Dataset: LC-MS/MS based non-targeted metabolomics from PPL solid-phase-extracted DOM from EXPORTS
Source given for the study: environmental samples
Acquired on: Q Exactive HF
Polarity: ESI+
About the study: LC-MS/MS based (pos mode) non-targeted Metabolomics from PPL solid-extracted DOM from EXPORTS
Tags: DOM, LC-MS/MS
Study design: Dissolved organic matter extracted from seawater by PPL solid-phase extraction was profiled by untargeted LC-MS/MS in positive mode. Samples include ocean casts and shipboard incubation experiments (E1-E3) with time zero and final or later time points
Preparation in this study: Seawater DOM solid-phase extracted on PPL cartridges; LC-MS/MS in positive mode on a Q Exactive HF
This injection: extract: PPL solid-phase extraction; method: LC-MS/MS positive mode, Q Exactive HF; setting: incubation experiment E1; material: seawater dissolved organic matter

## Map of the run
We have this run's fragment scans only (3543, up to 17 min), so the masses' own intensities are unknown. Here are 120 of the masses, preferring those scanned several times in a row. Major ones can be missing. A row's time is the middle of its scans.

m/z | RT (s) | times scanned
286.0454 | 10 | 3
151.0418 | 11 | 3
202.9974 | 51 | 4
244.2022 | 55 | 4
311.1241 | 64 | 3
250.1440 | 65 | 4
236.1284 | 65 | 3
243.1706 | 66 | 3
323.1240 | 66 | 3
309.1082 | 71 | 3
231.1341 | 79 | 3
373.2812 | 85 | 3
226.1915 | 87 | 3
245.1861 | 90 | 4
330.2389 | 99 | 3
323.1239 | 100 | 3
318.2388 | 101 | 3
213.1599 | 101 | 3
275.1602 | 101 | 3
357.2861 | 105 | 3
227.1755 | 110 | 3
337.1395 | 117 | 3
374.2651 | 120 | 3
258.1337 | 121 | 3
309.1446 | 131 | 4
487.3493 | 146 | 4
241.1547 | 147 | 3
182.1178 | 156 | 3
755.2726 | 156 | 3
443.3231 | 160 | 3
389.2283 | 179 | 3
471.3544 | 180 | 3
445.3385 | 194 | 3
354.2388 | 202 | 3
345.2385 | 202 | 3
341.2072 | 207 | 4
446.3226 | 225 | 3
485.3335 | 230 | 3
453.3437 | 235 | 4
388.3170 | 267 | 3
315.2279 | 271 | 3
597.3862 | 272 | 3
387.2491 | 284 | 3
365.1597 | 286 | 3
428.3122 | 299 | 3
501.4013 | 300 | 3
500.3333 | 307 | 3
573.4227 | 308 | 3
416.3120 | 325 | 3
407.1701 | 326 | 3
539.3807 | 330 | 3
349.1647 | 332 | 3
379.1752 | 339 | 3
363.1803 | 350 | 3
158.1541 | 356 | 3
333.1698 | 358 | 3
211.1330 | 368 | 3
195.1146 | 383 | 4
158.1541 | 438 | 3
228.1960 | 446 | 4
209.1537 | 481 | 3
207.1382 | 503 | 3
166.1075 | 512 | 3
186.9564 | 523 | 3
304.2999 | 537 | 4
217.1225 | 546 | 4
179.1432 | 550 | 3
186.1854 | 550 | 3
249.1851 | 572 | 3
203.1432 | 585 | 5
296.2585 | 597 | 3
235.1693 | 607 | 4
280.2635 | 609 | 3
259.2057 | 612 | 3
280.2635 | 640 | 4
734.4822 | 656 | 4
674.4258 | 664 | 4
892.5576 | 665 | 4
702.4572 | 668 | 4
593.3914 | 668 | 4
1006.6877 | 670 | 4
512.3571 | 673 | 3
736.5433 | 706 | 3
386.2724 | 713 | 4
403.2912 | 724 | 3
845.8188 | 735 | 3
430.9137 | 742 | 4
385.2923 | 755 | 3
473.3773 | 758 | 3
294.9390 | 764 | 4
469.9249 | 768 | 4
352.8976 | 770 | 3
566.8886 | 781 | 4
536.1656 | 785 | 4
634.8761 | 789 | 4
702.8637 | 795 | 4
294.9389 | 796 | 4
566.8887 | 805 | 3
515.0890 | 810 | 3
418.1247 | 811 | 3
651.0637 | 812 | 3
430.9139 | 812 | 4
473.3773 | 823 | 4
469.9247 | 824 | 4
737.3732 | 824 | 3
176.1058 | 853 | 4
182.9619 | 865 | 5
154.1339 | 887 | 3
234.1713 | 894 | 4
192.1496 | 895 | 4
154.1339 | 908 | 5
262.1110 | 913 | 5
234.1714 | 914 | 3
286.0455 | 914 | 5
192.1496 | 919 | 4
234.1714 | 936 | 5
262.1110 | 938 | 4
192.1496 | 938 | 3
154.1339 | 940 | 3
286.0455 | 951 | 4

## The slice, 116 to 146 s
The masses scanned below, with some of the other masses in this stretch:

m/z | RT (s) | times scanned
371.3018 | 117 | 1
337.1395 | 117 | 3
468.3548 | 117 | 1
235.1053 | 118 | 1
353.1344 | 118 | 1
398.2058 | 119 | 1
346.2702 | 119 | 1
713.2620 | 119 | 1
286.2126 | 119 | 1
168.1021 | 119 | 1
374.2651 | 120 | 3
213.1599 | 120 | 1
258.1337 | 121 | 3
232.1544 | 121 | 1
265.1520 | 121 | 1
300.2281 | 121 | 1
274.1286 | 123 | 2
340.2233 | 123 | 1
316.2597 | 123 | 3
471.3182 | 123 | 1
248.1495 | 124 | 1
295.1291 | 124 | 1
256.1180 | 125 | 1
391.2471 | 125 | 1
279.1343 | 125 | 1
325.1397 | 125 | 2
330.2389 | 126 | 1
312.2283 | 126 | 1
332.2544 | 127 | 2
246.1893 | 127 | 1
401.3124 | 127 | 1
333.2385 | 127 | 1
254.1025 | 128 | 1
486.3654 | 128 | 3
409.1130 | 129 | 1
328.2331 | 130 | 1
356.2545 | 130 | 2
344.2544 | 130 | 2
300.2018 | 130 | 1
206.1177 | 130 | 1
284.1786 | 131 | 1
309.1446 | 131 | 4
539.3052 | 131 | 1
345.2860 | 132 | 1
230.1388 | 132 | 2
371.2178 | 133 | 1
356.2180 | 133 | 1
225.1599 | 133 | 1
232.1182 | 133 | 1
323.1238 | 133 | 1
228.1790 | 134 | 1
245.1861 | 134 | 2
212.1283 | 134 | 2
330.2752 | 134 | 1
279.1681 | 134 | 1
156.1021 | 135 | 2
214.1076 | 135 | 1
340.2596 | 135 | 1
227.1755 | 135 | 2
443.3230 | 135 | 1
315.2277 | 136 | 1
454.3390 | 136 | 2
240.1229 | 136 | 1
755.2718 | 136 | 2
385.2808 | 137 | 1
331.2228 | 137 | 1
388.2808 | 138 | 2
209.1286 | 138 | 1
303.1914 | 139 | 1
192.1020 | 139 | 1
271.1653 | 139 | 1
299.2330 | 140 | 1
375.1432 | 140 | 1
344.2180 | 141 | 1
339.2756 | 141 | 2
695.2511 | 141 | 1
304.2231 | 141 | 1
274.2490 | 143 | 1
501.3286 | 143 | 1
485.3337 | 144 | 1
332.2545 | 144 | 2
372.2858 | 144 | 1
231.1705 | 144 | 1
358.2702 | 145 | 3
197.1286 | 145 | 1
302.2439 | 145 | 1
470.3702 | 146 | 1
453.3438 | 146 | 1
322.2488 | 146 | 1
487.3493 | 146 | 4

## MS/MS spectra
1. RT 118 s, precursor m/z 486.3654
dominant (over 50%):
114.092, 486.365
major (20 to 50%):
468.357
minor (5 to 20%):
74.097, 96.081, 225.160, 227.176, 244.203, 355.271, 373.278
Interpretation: C24H48N5O5+; most likely C24H47N5O5 as [M+H]+. No structure assigned. Confidence 0.78.
Peak assignments: 74.097: C4H12N+; 96.081: C6H10N+; 114.092: C6H12NO+; 227.176: C12H23N2O2+; 244.203: C12H26N3O2+; 355.271: C18H35N4O3+; 468.357: C24H46N5O4+ (H2O lost); 486.365: C24H48N5O5+ precursor

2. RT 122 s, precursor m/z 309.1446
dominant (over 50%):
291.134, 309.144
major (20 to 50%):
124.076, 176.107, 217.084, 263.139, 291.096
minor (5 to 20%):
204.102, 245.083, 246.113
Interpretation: Best ion formula, uncertain: C15H21N2O5+. Confidence 0.86.
Peak assignments: 124.076: C7H10NO+; 176.107: C11H14NO+; 204.102: C12H14NO2+; 246.113: C14H16NO3+ (CH5NO2 lost); 309.144: C15H21N2O5+ precursor

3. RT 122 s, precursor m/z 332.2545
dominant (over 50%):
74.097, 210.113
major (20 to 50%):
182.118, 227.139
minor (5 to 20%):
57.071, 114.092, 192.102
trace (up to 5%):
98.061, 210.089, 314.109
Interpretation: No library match. Tentative formulas, best first: C16H34N3O4+, score 0.17. Fragments with one fitting formula: 114.092 C6H12NO+, 74.097 C4H12N+.

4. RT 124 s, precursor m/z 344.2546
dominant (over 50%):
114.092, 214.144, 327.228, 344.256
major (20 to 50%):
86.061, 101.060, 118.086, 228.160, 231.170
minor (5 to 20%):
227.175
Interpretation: C17H34N3O4+; most likely C17H33N3O4 as [M+H]+. No structure assigned. Confidence 0.97.
Peak assignments: 86.061: C4H8NO+; 101.060: C5H9O2+; 114.092: C6H12NO+; 118.086: C5H12NO2+; 214.144: C11H20NO3+; 227.175: C12H23N2O2+; 228.160: C12H22NO3+; 231.170: C11H23N2O3+; 344.256: C17H34N3O4+ precursor
Possible structures for C17H33N3O4 [M+H]+ (probability): NCCCCCC(=O)NCCCCCC(=O)NCCCCC(=O)O (in silico): 14%; CC(C)C(NC(=O)CCCCCNC(=O)CCCCCN)C(=O)O (in silico): 3%; none of these: 83%

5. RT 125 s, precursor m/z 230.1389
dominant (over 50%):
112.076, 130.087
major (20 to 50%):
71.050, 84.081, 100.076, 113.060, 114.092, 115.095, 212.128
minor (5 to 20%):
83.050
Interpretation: Composition C11H20NO4+; not identified further. Confidence 1.00.
Peak assignments: 71.050: C4H7O+; 83.050: C5H7O+; 84.081: C5H10N+; 100.076: C5H10NO+; 112.076: C6H10NO+; 113.060: C6H9O2+; 114.092: C6H12NO+; 130.087: C6H12NO2+; 212.128: C11H18NO3+ (H2O lost)

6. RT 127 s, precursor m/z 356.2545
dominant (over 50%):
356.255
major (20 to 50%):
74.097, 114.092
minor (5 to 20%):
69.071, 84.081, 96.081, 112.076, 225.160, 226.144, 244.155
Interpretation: Composition C18H34N3O4+; not identified further. Confidence 0.97.
Peak assignments: 69.071: C5H9+; 74.097: C4H12N+; 84.081: C5H10N+; 96.081: C6H10N+; 112.076: C6H10NO+; 114.092: C6H12NO+; 225.160: C12H21N2O2+; 226.144: C12H20NO3+; 244.155: C12H22NO4+; 356.255: C18H34N3O4+ precursor

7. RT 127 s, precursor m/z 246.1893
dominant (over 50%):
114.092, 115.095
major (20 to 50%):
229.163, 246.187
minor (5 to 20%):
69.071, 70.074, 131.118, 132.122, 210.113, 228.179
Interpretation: Composition C12H25N2O3+; not identified further. The selected precursor is its M+1 isotope peak.

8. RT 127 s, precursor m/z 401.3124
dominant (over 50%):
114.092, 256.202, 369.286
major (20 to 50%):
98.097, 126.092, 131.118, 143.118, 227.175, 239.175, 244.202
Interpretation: C20H41N4O4+; most likely C20H40N4O4 as [M+H]+. No structure assigned. Confidence 0.88.
Peak assignments: 98.097: C6H12N+; 114.092: C6H12NO+; 126.092: C7H12NO+; 131.118: C6H15N2O+; 143.118: C7H15N2O+; 227.175: C12H23N2O2+; 239.175: C13H23N2O2+; 244.202: C12H26N3O2+; 256.202: C13H26N3O2+

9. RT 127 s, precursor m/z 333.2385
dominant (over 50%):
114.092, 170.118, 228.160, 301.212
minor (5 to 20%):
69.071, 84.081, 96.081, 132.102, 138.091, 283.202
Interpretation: Best ion formula, uncertain: C16H33N2O5+. Confidence 0.52.
Peak assignments: 69.071: C5H9+; 84.081: C5H10N+; 96.081: C6H10N+; 114.092: C6H12NO+; 132.102: C6H14NO2+; 138.091: C8H12NO+; 170.118: C9H16NO2+; 228.160: C12H22NO3+; 283.202: C15H27N2O3+; 301.212: C15H29N2O4+ (CH4O lost)

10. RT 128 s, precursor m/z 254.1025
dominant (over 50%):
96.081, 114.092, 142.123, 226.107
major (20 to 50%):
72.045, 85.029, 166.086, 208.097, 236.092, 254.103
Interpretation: Composition C12H16NO5+; not identified further. Confidence 1.00.
Peak assignments: 72.045: C3H6NO+; 85.029: C4H5O2+; 96.081: C6H10N+; 114.092: C6H12NO+; 166.086: C9H12NO2+ (C3H4O3 lost); 208.097: C11H14NO3+ (CH2O2 lost); 226.107: C11H16NO4+ (CO lost); 236.092: C12H14NO4+ (H2O lost); 254.103: C12H16NO5+ precursor

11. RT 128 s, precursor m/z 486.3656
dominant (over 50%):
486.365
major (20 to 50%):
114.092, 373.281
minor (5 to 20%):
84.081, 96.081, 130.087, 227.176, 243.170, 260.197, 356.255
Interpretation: C24H48N5O5+; most likely C24H47N5O5 as [M+H]+. No structure assigned. Confidence 0.97.
Peak assignments: 84.081: C5H10N+; 96.081: C6H10N+; 114.092: C6H12NO+; 130.087: C6H12NO2+; 227.176: C12H23N2O2+; 243.170: C12H23N2O3+; 260.197: C12H26N3O3+; 356.255: C18H34N3O4+; 486.365: C24H48N5O5+ precursor

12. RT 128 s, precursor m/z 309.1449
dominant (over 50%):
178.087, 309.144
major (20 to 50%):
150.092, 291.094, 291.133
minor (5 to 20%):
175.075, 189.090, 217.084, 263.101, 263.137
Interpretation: Composition C15H21N2O5+; not identified further. This scan alone may not settle the call. Confidence 0.96.
Peak assignments: 150.092: C9H12NO+; 175.075: C11H11O2+; 178.087: C10H12NO2+; 309.144: C15H21N2O5+ precursor

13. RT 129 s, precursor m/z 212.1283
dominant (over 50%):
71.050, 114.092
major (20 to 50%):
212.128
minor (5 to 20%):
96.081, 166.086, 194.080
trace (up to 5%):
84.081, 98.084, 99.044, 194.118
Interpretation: Composition C11H18NO3+; not identified further. Confidence 1.00.
Peak assignments: 71.050: C4H7O+; 96.081: C6H10N+; 114.092: C6H12NO+ (C5H6O2 lost); 166.086: C9H12NO2+ (C2H6O lost); 212.128: C11H18NO3+ precursor

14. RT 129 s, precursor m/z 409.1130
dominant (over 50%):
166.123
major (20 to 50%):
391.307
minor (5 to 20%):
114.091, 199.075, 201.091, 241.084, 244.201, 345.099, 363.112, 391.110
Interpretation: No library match. No formula scored well. Fragments with one fitting formula: 166.123 C10H16NO+, 114.091 C6H12NO+.

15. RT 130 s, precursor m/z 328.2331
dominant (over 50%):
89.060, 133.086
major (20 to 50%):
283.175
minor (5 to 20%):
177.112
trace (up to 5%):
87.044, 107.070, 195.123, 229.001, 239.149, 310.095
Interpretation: [M+NH4]+ of C14H30O7; best candidate, uncertain: CCOCCOCCOCCOCCOCCOCCO. Confidence 0.62. Likely class: Organooxygen compounds.
Peak assignments: 89.060: C4H9O2+; 133.086: C6H13O3+; 177.112: C8H17O4+; 283.175: C12H27O7+ (C2H7N lost)
Possible structures for C14H30O7 [M+NH4]+ (probability): CCOCCOCCOCCOCCOCCOCCO: 62%; none of these: 38%

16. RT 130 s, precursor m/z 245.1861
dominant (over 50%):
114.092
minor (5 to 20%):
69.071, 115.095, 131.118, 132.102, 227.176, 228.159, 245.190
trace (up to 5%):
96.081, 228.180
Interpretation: [M+H]+ of C12H24N2O3; best candidate, uncertain: N-(6-aminohexanoyl)-6-aminohexanoic acid, NCCCCCC(=O)NCCCCCC(=O)O. Confidence 0.67.
Peak assignments: 69.071: C5H9+; 96.081: C6H10N+; 114.092: C6H12NO+; 131.118: C6H15N2O+; 132.102: C6H14NO2+; 227.176: C12H23N2O2+ (H2O lost)
Possible structures for C12H24N2O3 [M+H]+ (probability): N-(6-aminohexanoyl)-6-aminohexanoic acid, NCCCCCC(=O)NCCCCCC(=O)O: 67%; none of these: 33%

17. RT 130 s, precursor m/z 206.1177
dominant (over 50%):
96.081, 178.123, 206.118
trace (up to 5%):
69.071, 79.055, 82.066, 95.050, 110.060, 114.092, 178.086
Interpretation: Composition C12H16NO2+; not identified further. Confidence 0.99.
Peak assignments: 69.071: C5H9+; 96.081: C6H10N+; 178.123: C11H16NO+ (CO lost); 206.118: C12H16NO2+ precursor

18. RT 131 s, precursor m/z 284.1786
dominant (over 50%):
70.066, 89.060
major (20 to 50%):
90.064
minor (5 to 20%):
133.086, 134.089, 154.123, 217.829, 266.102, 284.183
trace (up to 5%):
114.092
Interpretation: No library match. No formula scored well. Fragments with one fitting formula: 154.123 C9H16NO+, 70.066 C4H8N+. Commonly read as 70.066 (proline immonium), though other structures fit.

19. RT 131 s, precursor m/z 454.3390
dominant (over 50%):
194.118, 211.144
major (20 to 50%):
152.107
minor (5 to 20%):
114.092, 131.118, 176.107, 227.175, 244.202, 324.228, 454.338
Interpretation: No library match. No formula scored well. Fragments with one fitting formula: 152.107 C9H14NO+, 131.118 C6H15N2O+, 114.092 C6H12NO+.

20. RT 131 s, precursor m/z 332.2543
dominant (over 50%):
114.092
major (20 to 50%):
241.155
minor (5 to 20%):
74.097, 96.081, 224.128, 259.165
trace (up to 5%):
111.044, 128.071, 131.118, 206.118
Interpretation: Best ion formula, uncertain: C16H34N3O4+. Confidence 0.57.
Peak assignments: 74.097: C4H12N+; 96.081: C6H10N+; 114.092: C6H12NO+; 259.165: C12H23N2O4+ (C4H11N lost)

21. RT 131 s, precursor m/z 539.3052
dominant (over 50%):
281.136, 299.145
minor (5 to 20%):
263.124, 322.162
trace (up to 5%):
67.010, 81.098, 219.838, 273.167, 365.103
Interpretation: C24H44N4NaO8+; most likely C12H22N2O4 as [2M+Na]+. No structure assigned. Another ion of the same compound would help confirm this. Confidence 0.72.
Peak assignments: 263.124: C10H19N2O6+; 281.136: C10H21N2O7+; 299.145: C10H23N2O8+; 322.162: C12H24N3O7+

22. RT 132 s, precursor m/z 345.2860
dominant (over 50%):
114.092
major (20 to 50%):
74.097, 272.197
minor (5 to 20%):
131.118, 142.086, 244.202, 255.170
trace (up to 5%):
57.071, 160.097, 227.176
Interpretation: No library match. Tentative formulas, best first: C17H37N4O3+, score 0.65. If right, neutral C17H36N4O3, [M+H]+. Assuming C17H37N4O3+: peaks explained: 272.197 C13H26N3O3+, 244.202 C12H26N3O2+, 142.086 C7H12NO2+, 131.118 C6H15N2O+, 114.092 C6H12NO+, 74.097 C4H12N+.

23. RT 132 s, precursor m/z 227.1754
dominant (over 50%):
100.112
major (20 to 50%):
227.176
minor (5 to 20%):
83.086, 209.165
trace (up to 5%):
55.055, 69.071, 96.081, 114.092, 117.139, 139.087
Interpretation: Elutes with scan 16, and together they fit one molecule, C12H24N2O3, as [M+H]+ there and [M+H-H2O]+ here. So this ion is probably C12H23N2O2+.
Peak assignments: 55.055: C4H7+; 83.086: C6H11+; 96.081: C6H10N+; 100.112: C6H14N+; 209.165: C12H21N2O+ (H2O lost); 227.176: C12H23N2O2+ precursor

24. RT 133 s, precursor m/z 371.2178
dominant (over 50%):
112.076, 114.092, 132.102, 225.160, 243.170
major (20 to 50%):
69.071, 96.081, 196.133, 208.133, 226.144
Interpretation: C18H31N2O6+; most likely C18H30N2O6 as [M+H]+. No structure assigned. Confidence 0.86.
Peak assignments: 69.071: C5H9+; 96.081: C6H10N+; 112.076: C6H10NO+; 114.092: C6H12NO+; 132.102: C6H14NO2+; 196.133: C11H18NO2+; 208.133: C12H18NO2+; 225.160: C12H21N2O2+; 226.144: C12H20NO3+; 243.170: C12H23N2O3+

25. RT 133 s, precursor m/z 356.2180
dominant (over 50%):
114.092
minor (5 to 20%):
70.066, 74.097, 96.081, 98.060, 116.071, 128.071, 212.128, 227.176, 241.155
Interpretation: Best ion formula, uncertain: C17H30N3O5+. Confidence 0.72.
Peak assignments: 70.066: C4H8N+; 74.097: C4H12N+; 96.081: C6H10N+; 98.060: C5H8NO+; 114.092: C6H12NO+; 116.071: C5H10NO2+; 128.071: C6H10NO2+; 212.128: C11H18NO3+; 227.176: C12H23N2O2+; 241.155: C12H21N2O3+

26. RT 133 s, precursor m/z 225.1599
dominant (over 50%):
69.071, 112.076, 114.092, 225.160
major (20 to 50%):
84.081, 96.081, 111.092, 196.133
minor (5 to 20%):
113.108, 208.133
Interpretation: Composition C12H21N2O2+; not identified further. Confidence 0.98.
Peak assignments: 69.071: C5H9+; 84.081: C5H10N+; 96.081: C6H10N+; 111.092: C6H11N2+; 112.076: C6H10NO+; 113.108: C6H13N2+; 114.092: C6H12NO+; 196.133: C11H18NO2+ (CH3N lost); 208.133: C12H18NO2+ (NH3 lost); 225.160: C12H21N2O2+ precursor

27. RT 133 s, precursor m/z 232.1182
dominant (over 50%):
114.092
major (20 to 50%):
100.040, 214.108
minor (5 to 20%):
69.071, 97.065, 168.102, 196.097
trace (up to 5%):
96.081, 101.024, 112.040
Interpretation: C10H18NO5+; most likely C10H17NO5 as [M+H]+. No structure assigned. Confidence 1.00.
Peak assignments: 69.071: C5H9+; 96.081: C6H10N+; 97.065: C6H9O+; 100.040: C4H6NO2+; 101.024: C4H5O3+; 114.092: C6H12NO+; 168.102: C9H14NO2+ (CH2O2 + H2O lost); 196.097: C10H14NO3+ (2 H2O lost); 214.108: C10H16NO4+ (H2O lost)
Possible structures for C10H17NO5 [M+H]+ (probability): 6-(3-carboxypropanoylamino)hexanoic acid, O=C(O)CCCCCNC(=O)CCC(=O)O (in silico): 13%; none of these: 87%

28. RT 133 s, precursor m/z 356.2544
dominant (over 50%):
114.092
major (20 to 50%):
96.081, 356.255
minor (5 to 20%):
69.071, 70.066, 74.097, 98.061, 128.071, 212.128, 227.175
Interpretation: Composition C18H34N3O4+; not identified further. Confidence 0.97.
Peak assignments: 69.071: C5H9+; 70.066: C4H8N+; 74.097: C4H12N+; 96.081: C6H10N+; 98.061: C5H8NO+; 114.092: C6H12NO+; 128.071: C6H10NO2+; 212.128: C11H18NO3+; 227.175: C12H23N2O2+; 356.255: C18H34N3O4+ precursor

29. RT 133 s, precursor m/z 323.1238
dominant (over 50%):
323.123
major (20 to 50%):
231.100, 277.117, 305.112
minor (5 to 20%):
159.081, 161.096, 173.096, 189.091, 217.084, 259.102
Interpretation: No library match. No formula scored well. Fragments with one fitting formula: 173.096 C12H13O+, 161.096 C11H13O+, 159.081 C11H11O+.

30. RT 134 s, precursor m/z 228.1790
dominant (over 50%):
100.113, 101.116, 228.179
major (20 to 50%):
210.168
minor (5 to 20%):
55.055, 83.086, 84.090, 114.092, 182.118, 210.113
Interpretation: Composition C12H23N2O2+; not identified further. The selected precursor is its M+1 isotope peak.

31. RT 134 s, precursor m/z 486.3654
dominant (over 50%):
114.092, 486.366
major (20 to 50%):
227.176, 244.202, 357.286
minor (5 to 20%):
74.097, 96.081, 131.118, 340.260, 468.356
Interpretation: C24H48N5O5+; most likely C24H47N5O5 as [M+H]+. No structure assigned. Confidence 0.76.
Peak assignments: 74.097: C4H12N+; 96.081: C6H10N+; 114.092: C6H12NO+; 131.118: C6H15N2O+; 227.176: C12H23N2O2+; 468.356: C24H46N5O4+ (H2O lost); 486.366: C24H48N5O5+ precursor

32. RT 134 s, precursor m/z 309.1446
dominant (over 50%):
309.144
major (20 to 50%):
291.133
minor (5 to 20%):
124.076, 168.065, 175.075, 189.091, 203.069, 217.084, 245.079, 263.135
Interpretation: Composition C15H21N2O5+; not identified further. This scan alone may not settle the call. Confidence 0.93.
Peak assignments: 124.076: C7H10NO+; 168.065: C8H10NO3+; 309.144: C15H21N2O5+ precursor

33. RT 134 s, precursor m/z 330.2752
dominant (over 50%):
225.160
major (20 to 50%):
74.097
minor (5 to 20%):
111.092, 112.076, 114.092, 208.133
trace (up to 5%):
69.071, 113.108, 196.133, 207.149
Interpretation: Best ion formula, uncertain: C17H36N3O3+. Another ion of the same compound would help confirm this. Much of the strong signal is not assigned to this ion.

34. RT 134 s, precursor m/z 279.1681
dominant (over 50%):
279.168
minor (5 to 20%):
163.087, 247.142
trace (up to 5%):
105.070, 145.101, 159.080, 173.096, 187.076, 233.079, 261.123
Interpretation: Best ion formula, uncertain: C13H24N2NaO3+. Another ion of the same compound would help confirm this.

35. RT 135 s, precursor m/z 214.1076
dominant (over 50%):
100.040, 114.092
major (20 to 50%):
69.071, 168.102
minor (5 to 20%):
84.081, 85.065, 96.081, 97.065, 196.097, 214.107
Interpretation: Elutes with scan 27, and together they fit one molecule, C10H17NO5, as [M+H]+ there and [M+H-H2O]+ here. The ion is then C10H16NO4+.
Peak assignments: 69.071: C5H9+; 84.081: C5H10N+; 85.065: C5H9O+; 96.081: C6H10N+; 97.065: C6H9O+; 100.040: C4H6NO2+; 114.092: C6H12NO+; 168.102: C9H14NO2+ (CH2O2 lost); 196.097: C10H14NO3+ (H2O lost); 214.107: C10H16NO4+ precursor

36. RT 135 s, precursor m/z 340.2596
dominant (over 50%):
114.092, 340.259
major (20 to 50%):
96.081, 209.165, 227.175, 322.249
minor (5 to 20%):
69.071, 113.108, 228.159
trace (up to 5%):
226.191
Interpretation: Likely O=C1CCCCCNC(=O)CCCCCNC(=O)CCCCCN1 (C18H33N3O3, [M+H]+). Confidence 0.75. Likely class: Lactams.
Peak assignments: 69.071: C5H9+; 96.081: C6H10N+; 113.108: C6H13N2+; 114.092: C6H12NO+; 209.165: C12H21N2O+; 227.175: C12H23N2O2+; 228.159: C12H22NO3+; 340.259: C18H34N3O3+ precursor
Possible structures for C18H33N3O3 [M+H]+ (probability): O=C1CCCCCNC(=O)CCCCCNC(=O)CCCCCN1: 75%; none of these: 25%

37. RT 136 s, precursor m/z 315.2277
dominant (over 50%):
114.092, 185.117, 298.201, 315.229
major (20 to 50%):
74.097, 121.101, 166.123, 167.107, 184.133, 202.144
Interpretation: C16H31N2O4+; most likely C16H30N2O4 as [M+H]+. No structure assigned. Confidence 0.84.
Peak assignments: 74.097: C4H12N+; 114.092: C6H12NO+; 121.101: C9H13+; 166.123: C10H16NO+; 167.107: C10H15O2+; 184.133: C10H18NO2+; 185.117: C10H17O3+; 202.144: C10H20NO3+; 315.229: C16H31N2O4+ precursor

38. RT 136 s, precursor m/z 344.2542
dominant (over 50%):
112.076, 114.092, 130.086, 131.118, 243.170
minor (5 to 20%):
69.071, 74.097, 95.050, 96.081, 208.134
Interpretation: Best ion formula, uncertain: C17H34N3O4+. This scan alone may not settle the call. Confidence 0.76.
Peak assignments: 69.071: C5H9+; 74.097: C4H12N+; 95.050: C6H7O+; 96.081: C6H10N+; 112.076: C6H10NO+; 114.092: C6H12NO+; 130.086: C6H12NO2+; 131.118: C6H15N2O+; 243.170: C12H23N2O3+

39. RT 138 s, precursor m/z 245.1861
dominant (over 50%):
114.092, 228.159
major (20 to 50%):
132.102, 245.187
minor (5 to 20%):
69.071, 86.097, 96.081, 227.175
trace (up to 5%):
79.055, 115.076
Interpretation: Likely N-(6-aminohexanoyl)-6-aminohexanoic acid, NCCCCCC(=O)NCCCCCC(=O)O (C12H24N2O3, [M+H]+). Confidence 0.73.
Peak assignments: 69.071: C5H9+; 79.055: C6H7+; 86.097: C5H12N+ (*CCCCCN); 96.081: C6H10N+; 114.092: C6H12NO+ (*C(=O)CCCCCN); 115.076: C6H11O2+ (*CCCCCC(=O)O); 132.102: C6H14NO2+ (*NCCCCCC(=O)O); 227.175: C12H23N2O2+ (H2O lost); 228.159: C12H22NO3+ (NH3 lost); 245.187: C12H25N2O3+ precursor
Possible structures for C12H24N2O3 [M+H]+ (probability): N-(6-aminohexanoyl)-6-aminohexanoic acid, NCCCCCC(=O)NCCCCCC(=O)O: 73%; none of these: 27%

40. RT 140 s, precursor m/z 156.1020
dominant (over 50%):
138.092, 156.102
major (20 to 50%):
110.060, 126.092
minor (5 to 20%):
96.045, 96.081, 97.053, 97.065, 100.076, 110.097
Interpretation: C8H14NO2+; most likely C8H13NO2 as [M+H]+. No structure assigned. Confidence 0.82.
Peak assignments: 96.045: C5H6NO+ (C3H8O lost); 96.081: C6H10N+ (C2H4O2 lost); 97.065: C6H9O+ (C2H5NO lost); 100.076: C5H10NO+ (C3H4O lost); 110.060: C6H8NO+ (C2H6O lost); 110.097: C7H12N+ (CH2O2 lost); 126.092: C7H12NO+ (CH2O lost); 138.092: C8H12NO+ (H2O lost); 156.102: C8H14NO2+ precursor

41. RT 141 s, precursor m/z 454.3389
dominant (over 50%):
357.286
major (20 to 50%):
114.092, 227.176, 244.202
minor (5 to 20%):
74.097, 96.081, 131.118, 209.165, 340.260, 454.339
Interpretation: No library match. No formula scored well. Fragments with one fitting formula: 131.118 C6H15N2O+, 114.092 C6H12NO+, 96.081 C6H10N+, 74.097 C4H12N+.

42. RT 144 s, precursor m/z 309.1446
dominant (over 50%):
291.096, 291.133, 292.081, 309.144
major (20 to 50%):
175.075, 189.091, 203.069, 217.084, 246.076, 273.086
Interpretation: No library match. No formula scored well.

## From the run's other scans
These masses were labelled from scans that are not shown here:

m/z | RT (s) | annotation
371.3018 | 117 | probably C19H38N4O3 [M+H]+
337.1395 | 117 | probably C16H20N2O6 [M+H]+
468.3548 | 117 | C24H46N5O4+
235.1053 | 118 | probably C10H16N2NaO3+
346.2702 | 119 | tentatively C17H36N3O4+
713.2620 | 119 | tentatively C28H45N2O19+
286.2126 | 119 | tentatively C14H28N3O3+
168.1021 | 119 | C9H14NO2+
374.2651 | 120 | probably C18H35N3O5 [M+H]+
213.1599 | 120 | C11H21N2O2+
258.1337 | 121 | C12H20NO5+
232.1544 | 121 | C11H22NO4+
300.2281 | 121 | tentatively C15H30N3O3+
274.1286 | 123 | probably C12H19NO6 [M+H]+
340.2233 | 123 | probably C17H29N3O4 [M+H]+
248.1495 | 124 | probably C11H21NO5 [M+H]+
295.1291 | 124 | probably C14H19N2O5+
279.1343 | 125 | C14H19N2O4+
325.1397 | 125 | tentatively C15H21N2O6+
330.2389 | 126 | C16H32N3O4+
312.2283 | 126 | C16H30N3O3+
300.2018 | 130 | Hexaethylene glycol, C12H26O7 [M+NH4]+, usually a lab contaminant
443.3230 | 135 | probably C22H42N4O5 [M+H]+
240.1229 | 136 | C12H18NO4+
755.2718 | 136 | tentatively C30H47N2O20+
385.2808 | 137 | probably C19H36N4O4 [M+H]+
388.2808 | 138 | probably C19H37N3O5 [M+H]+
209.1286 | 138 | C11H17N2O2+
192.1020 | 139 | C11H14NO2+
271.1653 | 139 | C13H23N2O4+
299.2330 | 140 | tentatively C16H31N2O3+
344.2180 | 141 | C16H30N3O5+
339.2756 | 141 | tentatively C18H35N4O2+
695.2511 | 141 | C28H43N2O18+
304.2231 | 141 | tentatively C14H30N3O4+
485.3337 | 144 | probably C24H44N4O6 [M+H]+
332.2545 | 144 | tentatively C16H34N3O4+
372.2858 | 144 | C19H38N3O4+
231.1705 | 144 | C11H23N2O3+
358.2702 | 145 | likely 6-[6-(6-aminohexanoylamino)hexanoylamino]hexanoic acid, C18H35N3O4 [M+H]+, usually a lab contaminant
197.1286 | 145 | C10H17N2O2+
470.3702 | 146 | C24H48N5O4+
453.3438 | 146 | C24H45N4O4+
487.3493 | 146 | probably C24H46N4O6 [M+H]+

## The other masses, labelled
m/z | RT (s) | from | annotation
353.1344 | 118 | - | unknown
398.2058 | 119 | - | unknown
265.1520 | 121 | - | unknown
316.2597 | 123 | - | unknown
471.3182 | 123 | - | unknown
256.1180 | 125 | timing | probably [M+H-H2O]+ of the molecule that gives 274.1286 (C12H19NO6)
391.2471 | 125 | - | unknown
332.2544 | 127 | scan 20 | tentatively C16H34N3O4+
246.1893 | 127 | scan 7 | perhaps an isotope peak of C12H25N2O3+
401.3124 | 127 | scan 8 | probably C20H40N4O4 [M+H]+
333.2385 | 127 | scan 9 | tentatively C16H33N2O5+
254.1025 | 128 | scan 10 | C12H16NO5+
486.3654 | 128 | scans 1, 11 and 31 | probably C24H47N5O5 [M+H]+
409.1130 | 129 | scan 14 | unknown
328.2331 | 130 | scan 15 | tentatively CCOCCOCCOCCOCCOCCOCCO, C14H30O7 [M+NH4]+, usually a lab contaminant
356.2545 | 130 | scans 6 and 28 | C18H34N3O4+
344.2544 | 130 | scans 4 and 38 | probably C17H33N3O4 [M+H]+
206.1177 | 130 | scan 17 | C12H16NO2+
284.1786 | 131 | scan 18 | unknown
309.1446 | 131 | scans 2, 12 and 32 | tentatively C15H21N2O5+
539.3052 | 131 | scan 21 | probably C12H22N2O4 [2M+Na]+
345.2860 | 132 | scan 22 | unknown
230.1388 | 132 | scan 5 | C11H20NO4+
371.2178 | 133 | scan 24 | probably C18H30N2O6 [M+H]+
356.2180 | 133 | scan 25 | tentatively C17H30N3O5+
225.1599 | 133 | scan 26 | C12H21N2O2+
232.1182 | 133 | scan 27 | probably C10H17NO5 [M+H]+
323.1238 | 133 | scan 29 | unknown
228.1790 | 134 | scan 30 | perhaps an isotope peak of C12H23N2O2+
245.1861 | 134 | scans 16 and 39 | likely N-(6-aminohexanoyl)-6-aminohexanoic acid, C12H24N2O3 [M+H]+, usually a lab contaminant
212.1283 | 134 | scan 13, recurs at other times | C11H18NO3+ (perhaps background, or a peak's tail)
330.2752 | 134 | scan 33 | tentatively C17H36N3O3+ (the spectrum may be mixed)
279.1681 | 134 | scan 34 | tentatively C13H24N2NaO3+
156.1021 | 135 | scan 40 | probably C8H13NO2 [M+H]+
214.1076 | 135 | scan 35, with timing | probably [M+H-H2O]+ of the molecule that gives 232.1182 (C10H17NO5)
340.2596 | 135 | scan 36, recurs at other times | likely O=C1CCCCCNC(=O)CCCCCNC(=O)CCCCCN1, C18H33N3O3 [M+H]+, usually a lab contaminant (perhaps background, or a peak's tail)
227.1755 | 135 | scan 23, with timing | probably [M+H-H2O]+ of the molecule that gives 245.1861 (likely N-(6-aminohexanoyl)-6-aminohexanoic acid), usually a lab contaminant
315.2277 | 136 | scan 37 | probably C16H30N2O4 [M+H]+
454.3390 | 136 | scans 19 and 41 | unknown
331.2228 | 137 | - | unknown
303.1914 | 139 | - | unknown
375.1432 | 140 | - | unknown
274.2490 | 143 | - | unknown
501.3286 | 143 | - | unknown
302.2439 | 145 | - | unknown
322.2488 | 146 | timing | probably [M+H-2H2O]+ of the molecule that gives 358.2702 (C18H35N3O4), usually a lab contaminant

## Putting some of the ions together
- At 123 s, 2 masses probably come from one molecule, C12H19NO6: 274.1286 [M+H]+ and 256.1180 [M+H-H2O]+.
- At 133 s, 2 masses probably come from one molecule, C10H17NO5: 232.1182 [M+H]+ and 214.1076 [M+H-H2O]+.
- At 134 s, 2 masses probably come from one molecule, likely N-(6-aminohexanoyl)-6-aminohexanoic acid (C12H24N2O3), usually a lab contaminant: 245.1861 [M+H]+ and 227.1755 [M+H-H2O]+.
- At 145 s, 2 masses probably come from one molecule, likely 6-[6-(6-aminohexanoylamino)hexanoylamino]hexanoic acid (C18H35N3O4), usually a lab contaminant: 358.2702 [M+H]+ and 322.2488 [M+H-2H2O]+.